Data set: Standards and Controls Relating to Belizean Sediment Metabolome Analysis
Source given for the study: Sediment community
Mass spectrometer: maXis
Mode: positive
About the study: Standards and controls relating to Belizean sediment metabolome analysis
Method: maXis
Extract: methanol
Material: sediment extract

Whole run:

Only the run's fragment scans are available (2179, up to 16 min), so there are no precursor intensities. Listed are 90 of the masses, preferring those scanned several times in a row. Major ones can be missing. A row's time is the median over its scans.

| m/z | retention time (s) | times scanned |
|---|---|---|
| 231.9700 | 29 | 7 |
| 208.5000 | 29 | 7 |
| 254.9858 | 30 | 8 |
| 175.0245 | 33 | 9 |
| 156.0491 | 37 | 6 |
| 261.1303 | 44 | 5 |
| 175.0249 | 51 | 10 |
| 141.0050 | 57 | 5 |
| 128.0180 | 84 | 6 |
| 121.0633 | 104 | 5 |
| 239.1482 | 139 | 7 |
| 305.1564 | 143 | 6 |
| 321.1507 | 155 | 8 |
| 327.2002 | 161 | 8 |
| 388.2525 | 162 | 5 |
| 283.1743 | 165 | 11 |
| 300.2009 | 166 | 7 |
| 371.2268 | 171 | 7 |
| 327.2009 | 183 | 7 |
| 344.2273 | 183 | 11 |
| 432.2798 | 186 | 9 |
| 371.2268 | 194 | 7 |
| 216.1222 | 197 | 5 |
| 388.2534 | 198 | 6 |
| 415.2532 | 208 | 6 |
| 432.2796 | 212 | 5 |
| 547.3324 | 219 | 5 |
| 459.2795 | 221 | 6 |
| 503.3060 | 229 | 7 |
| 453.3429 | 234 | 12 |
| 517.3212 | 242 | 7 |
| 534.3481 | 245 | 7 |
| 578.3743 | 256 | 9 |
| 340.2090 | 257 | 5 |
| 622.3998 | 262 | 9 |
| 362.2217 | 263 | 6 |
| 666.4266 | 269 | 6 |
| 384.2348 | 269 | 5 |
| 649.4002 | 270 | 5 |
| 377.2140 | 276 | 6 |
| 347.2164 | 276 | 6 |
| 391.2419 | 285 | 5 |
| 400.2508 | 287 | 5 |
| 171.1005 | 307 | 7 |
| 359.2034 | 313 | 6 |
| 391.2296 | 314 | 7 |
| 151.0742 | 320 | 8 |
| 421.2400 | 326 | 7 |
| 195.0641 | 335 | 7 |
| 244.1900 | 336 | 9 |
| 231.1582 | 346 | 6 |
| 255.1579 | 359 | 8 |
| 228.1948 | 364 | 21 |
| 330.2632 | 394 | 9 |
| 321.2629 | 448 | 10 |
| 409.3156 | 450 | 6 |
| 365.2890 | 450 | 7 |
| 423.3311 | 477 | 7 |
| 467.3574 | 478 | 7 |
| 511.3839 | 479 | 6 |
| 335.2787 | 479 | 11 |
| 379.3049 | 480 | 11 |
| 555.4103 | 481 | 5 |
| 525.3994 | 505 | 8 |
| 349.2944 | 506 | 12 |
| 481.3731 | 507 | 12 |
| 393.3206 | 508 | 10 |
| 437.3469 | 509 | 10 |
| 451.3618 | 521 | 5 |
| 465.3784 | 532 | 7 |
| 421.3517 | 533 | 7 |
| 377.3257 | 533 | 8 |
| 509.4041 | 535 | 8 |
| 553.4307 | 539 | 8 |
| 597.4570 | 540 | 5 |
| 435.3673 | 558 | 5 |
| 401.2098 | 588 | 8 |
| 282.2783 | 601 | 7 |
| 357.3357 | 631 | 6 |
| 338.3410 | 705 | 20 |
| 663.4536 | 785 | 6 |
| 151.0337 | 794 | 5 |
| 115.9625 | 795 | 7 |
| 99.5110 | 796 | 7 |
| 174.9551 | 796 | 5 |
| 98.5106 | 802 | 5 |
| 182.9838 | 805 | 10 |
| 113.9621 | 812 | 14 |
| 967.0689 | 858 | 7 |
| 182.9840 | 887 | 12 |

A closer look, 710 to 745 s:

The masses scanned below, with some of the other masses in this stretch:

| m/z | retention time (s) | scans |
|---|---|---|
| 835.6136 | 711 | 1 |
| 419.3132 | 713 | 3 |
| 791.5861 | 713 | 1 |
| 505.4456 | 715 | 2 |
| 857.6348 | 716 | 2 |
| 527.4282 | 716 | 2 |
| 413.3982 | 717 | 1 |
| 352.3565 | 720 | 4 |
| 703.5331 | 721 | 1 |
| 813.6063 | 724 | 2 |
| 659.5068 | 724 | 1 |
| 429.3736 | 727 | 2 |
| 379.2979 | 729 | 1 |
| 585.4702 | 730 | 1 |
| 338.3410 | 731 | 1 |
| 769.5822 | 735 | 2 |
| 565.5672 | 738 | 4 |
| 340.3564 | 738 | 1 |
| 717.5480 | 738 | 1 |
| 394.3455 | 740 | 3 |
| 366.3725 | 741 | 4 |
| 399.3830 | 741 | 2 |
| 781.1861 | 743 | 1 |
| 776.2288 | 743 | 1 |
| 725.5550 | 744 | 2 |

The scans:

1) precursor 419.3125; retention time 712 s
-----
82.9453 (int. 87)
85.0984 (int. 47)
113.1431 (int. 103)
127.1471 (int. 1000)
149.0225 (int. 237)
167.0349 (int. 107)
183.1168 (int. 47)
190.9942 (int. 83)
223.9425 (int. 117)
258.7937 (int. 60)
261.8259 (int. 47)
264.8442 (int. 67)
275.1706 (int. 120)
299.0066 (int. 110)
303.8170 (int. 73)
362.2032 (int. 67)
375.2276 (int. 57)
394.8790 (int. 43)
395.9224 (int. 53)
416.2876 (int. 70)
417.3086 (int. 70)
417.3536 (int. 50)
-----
Tentatively Diisononyl phthalate, CC(C)CCCCCCOC(=O)c1ccccc1C(=O)OCCCCCCC(C)C or a related isomer (C26H42O4, [M+H]+). Class: Benzene and substituted derivatives. A better scan would help confirm this.
Ranked candidates for C26H42O4 [M+H]+:
0.35 Diisononyl phthalate, CC(C)CCCCCCOC(=O)c1ccccc1C(=O)OCCCCCCC(C)C
0.05 Bis(3,5,5-trimethylhexyl) phthalate, CC(CCOC(=O)c1ccccc1C(=O)OCCC(C)CC(C)(C)C)CC(C)(C)C
0.03 Di(2,6-dimethyl-4-heptyl) phthalate, CC(C)CC(CC(C)C)OC(=O)c1ccccc1C(=O)OC(CC(C)C)CC(C)C
0.03 bis(4,6-dimethylheptyl) benzene-1,2-dicarboxylate, CC(C)CC(C)CCCOC(=O)c1ccccc1C(=O)OCCCC(C)CC(C)C
0.54 not listed

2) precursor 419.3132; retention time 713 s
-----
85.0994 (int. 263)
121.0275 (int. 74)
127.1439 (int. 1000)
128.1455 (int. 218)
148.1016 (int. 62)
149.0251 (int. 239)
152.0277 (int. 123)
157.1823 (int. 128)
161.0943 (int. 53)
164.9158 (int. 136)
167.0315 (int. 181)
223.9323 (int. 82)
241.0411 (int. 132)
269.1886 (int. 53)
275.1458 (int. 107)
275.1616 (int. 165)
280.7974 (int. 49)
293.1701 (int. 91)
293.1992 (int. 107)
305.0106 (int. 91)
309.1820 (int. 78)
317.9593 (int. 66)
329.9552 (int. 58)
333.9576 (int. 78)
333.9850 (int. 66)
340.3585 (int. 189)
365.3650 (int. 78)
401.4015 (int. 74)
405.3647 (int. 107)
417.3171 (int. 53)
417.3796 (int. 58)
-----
Composition C26H43O4+; not identified further. A better scan would help confirm this. Some main peaks are unassigned, so the spectrum may be mixed.

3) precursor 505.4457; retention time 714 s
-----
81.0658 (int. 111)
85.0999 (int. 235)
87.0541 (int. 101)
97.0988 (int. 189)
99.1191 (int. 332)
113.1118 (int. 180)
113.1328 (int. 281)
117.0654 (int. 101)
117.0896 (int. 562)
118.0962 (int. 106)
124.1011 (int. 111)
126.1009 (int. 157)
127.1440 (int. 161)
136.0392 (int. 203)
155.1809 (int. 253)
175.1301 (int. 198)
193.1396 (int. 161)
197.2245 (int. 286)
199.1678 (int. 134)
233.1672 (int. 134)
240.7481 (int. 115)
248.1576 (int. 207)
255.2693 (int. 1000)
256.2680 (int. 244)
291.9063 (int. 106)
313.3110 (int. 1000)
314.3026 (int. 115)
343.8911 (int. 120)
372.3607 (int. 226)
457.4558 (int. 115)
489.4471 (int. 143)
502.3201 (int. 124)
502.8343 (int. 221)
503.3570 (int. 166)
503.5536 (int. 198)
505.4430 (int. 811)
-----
Low-mass fragments fit 118.0962 C4H12N3O+, 117.0654 C4H9N2O2+, 87.0541 C3H7N2O+, 85.0999 C6H13+.

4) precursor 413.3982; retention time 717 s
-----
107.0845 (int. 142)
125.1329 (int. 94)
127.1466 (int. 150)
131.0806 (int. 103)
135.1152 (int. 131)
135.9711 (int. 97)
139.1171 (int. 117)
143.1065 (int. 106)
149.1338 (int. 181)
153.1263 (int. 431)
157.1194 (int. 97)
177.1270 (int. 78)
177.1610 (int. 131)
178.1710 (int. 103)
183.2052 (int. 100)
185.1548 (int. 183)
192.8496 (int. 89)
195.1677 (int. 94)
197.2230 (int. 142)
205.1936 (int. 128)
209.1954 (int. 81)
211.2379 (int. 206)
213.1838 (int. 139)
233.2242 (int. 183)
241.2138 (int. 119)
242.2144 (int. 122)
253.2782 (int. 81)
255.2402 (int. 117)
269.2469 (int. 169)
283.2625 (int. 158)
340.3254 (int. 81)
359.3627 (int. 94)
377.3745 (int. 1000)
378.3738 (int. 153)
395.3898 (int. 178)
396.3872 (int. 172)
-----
Precursor loses 2 H2O to 377.3745. Tentative composition C26H53O3+.

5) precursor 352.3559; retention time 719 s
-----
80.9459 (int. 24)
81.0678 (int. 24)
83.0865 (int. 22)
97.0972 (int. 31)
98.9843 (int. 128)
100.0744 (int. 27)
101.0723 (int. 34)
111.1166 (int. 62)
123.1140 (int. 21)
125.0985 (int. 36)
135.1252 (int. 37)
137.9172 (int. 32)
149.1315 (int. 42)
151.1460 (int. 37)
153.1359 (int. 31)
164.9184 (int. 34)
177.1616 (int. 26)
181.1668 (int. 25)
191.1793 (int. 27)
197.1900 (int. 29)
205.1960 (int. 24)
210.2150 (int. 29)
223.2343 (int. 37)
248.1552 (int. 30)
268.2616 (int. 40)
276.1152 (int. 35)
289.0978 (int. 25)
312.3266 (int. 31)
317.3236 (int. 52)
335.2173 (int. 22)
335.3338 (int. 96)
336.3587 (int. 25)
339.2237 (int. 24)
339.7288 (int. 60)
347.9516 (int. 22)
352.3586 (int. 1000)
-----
Low-mass fragments fit 149.1315 C11H17+, 111.1166 C8H15+.

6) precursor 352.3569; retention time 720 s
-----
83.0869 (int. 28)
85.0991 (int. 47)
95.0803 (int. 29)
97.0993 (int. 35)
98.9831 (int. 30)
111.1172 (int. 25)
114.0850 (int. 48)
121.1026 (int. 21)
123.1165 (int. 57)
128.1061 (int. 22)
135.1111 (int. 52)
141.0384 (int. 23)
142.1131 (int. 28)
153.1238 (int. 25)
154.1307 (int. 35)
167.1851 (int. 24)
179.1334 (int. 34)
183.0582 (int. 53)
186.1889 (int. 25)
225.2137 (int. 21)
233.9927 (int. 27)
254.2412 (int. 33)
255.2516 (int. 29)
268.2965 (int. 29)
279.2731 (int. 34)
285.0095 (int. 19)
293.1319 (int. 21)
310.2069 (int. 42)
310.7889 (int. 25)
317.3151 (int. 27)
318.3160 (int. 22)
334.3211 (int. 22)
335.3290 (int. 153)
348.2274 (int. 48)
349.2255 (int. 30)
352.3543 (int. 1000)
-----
Precursor loses NH3 to 335.3290. Tentative composition C23H46NO+.

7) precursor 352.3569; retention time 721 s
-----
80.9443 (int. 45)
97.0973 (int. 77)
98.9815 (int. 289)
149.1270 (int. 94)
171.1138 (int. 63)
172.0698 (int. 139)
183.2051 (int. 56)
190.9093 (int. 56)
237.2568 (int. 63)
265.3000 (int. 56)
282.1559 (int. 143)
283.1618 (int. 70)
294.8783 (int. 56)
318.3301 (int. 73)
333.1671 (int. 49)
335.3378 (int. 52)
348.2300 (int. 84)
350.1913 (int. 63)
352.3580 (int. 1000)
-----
Low-mass fragments fit 149.1270 C6H17N2O2+.

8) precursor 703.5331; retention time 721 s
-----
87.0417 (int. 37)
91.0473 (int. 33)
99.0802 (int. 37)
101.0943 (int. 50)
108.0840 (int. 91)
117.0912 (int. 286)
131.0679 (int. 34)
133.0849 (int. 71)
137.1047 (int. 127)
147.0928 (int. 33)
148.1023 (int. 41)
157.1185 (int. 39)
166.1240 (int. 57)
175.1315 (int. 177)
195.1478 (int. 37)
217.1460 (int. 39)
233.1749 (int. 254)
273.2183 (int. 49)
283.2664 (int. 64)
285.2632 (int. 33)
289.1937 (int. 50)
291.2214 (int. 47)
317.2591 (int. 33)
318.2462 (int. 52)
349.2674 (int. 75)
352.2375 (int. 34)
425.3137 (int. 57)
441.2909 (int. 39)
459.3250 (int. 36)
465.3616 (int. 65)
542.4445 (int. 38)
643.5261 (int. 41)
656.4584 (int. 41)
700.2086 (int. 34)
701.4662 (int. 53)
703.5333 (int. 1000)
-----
Low-mass fragments fit 133.0849 C6H13O3+, 99.0802 C6H11O+.

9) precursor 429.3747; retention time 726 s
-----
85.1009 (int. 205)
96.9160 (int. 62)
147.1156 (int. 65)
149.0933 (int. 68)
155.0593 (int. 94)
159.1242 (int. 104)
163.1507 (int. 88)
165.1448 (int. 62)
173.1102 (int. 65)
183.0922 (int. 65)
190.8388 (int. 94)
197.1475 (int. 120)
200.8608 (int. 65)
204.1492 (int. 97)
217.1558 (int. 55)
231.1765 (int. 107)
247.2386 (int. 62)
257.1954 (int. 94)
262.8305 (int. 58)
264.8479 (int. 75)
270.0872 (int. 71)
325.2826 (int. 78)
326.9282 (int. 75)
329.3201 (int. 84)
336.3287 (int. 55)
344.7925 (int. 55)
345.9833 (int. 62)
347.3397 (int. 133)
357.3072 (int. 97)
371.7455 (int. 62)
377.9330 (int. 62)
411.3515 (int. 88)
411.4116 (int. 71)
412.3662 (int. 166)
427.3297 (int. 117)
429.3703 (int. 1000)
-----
Low-mass fragments fit 147.1156 C11H15+, 85.1009 C6H13+.

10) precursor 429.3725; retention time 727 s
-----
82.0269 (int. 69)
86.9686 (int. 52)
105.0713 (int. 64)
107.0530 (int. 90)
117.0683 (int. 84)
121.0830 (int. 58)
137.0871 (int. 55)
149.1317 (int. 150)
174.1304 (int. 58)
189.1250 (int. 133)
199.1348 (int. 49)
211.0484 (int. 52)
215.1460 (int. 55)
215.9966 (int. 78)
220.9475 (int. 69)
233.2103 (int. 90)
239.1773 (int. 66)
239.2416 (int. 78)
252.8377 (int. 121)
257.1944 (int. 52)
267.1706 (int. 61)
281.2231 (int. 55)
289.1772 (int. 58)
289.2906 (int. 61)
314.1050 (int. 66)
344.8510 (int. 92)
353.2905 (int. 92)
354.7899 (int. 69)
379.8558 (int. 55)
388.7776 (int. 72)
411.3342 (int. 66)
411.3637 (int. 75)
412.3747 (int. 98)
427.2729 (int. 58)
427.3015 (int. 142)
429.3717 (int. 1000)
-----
Tentative composition C29H49O2+.

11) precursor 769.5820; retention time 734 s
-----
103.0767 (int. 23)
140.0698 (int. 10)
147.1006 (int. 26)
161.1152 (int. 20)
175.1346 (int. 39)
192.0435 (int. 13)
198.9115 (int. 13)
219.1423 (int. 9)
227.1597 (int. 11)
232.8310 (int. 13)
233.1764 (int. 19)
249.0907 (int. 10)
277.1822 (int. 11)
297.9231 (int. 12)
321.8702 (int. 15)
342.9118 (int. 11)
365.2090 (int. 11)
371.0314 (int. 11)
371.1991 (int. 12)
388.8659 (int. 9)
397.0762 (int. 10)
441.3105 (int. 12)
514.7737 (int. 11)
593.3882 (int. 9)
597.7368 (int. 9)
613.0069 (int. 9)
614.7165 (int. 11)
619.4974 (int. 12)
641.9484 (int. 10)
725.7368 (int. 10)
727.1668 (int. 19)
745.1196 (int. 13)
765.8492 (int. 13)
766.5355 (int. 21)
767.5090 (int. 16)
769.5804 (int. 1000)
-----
Low-mass fragments fit 147.1006 C7H15O3+, 140.0698 C7H10NO2+.

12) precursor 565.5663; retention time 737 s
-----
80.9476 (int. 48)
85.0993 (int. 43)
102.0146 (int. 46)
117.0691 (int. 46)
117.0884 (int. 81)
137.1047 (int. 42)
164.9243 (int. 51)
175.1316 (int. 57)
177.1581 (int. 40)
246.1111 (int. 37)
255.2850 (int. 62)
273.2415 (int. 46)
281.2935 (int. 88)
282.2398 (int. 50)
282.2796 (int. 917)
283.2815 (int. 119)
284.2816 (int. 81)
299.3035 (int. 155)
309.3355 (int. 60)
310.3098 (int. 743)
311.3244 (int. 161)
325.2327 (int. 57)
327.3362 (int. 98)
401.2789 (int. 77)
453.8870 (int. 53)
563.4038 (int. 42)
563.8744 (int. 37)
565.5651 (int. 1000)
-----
Tentative composition C36H73N2O2+.

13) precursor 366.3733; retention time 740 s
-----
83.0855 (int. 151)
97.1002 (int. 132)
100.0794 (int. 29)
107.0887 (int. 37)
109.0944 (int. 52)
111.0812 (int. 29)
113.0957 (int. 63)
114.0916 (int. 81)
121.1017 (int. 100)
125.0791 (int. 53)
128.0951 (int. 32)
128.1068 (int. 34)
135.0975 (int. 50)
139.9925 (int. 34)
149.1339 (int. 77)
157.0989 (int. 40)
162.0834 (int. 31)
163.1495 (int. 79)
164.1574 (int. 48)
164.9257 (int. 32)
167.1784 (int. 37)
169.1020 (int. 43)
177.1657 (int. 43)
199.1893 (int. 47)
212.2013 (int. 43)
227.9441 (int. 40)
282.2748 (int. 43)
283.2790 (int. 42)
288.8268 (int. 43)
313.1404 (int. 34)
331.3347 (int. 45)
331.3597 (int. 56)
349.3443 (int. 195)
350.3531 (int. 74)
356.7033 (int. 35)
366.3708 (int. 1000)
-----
Precursor loses NH3 to 349.3443, H2O + NH3 to 331.3347. Tentative composition C24H48NO+.

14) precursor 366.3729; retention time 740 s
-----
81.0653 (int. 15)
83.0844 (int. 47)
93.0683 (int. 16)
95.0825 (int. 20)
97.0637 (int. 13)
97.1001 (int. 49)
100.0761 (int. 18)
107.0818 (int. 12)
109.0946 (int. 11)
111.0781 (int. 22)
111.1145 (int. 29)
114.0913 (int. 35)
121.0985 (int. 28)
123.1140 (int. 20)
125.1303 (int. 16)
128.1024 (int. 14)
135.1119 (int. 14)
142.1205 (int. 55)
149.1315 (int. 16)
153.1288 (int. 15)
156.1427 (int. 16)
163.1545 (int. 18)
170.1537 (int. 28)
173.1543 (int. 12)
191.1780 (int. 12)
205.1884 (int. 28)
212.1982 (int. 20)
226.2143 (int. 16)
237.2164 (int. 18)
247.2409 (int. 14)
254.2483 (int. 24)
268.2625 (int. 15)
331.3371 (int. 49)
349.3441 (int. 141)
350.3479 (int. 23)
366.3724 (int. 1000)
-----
Precursor loses NH3 to 349.3441. Probably FA 24:1 amide, C24H47NO, as [M+H]+.

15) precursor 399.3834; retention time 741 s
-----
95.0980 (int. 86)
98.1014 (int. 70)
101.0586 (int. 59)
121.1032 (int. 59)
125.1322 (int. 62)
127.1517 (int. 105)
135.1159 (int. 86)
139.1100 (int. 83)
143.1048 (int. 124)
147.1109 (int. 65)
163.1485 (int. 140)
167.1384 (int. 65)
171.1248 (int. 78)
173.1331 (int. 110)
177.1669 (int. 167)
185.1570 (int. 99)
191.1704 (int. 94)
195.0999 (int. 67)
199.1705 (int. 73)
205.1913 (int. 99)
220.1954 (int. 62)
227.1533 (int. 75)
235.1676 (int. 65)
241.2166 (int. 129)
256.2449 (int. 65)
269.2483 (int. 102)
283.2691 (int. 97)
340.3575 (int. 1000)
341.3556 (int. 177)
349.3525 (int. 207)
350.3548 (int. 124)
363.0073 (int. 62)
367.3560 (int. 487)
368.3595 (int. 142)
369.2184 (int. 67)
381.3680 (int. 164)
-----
Precursor loses CH4O to 367.3560. Low-mass fragments fit 135.1159 C10H15+, 125.1322 C9H17+.

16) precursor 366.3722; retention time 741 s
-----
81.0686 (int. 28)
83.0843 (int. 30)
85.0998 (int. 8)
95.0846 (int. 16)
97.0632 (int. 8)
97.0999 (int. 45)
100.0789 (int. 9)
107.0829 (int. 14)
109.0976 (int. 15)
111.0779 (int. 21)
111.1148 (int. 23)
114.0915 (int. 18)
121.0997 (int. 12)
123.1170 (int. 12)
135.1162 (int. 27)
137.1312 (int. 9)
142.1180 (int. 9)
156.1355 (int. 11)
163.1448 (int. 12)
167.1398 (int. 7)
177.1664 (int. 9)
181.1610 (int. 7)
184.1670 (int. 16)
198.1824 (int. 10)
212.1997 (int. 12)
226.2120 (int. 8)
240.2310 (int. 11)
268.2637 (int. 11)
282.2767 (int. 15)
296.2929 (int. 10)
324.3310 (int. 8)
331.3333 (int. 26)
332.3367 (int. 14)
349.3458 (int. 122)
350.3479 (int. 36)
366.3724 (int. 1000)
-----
Precursor loses H2O + NH3 to 331.3333. Composition C24H48NO+; not identified further.

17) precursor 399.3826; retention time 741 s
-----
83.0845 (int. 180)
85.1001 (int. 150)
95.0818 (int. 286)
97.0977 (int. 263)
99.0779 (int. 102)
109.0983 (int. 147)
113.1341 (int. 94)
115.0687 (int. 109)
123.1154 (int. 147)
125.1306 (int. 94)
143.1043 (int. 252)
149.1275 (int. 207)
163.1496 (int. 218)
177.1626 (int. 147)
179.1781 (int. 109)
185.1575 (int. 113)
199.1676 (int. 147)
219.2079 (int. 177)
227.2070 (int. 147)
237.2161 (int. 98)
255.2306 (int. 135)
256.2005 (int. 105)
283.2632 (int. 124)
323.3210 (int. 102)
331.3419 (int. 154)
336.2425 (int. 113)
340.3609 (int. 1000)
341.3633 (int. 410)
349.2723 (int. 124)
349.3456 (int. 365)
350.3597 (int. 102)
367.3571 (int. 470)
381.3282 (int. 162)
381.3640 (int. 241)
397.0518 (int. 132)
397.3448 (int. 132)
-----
Tentative composition C25H51O3+. Some main peaks are unassigned, so the spectrum may be mixed.

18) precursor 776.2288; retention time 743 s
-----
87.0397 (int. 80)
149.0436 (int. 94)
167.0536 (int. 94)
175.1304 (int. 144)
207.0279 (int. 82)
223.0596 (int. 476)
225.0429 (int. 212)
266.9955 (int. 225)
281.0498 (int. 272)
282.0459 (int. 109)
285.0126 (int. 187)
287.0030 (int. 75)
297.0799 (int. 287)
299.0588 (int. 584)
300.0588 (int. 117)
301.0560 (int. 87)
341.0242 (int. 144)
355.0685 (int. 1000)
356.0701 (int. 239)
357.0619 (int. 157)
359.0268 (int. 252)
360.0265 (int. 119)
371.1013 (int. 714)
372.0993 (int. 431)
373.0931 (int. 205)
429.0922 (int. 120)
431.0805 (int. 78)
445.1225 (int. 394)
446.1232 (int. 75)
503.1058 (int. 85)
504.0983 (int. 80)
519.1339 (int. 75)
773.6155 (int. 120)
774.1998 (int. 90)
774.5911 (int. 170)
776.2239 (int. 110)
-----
Low-mass fragments fit 149.0436 C5H9O5+.

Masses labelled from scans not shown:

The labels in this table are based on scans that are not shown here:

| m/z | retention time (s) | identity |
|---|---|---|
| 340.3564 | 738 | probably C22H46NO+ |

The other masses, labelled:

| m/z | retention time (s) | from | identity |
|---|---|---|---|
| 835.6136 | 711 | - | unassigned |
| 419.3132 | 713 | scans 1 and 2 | tentatively Diisononyl phthalate or an isomer, C26H42O4 [M+H]+, usually a lab contaminant |
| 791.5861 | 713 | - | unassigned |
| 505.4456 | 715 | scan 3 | unassigned |
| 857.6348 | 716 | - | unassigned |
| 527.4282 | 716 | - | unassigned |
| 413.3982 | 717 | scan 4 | tentatively C26H53O3+ |
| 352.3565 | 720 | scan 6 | tentatively C23H46NO+ |
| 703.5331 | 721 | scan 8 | unassigned |
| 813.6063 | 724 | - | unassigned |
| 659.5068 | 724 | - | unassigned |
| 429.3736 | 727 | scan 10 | tentatively C29H49O2+ |
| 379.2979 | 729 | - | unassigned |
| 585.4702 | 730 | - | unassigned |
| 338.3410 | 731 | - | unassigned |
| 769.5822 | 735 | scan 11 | unassigned |
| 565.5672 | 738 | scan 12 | tentatively C36H73N2O2+ |
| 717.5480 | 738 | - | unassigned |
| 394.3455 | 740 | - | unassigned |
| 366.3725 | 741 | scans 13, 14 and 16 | likely FA 24:1 amide, C24H47NO [M+H]+, usually a lab contaminant |
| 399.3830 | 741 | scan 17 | tentatively C25H51O3+ (the spectrum may be mixed) |
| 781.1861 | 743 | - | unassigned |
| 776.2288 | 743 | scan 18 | unassigned |
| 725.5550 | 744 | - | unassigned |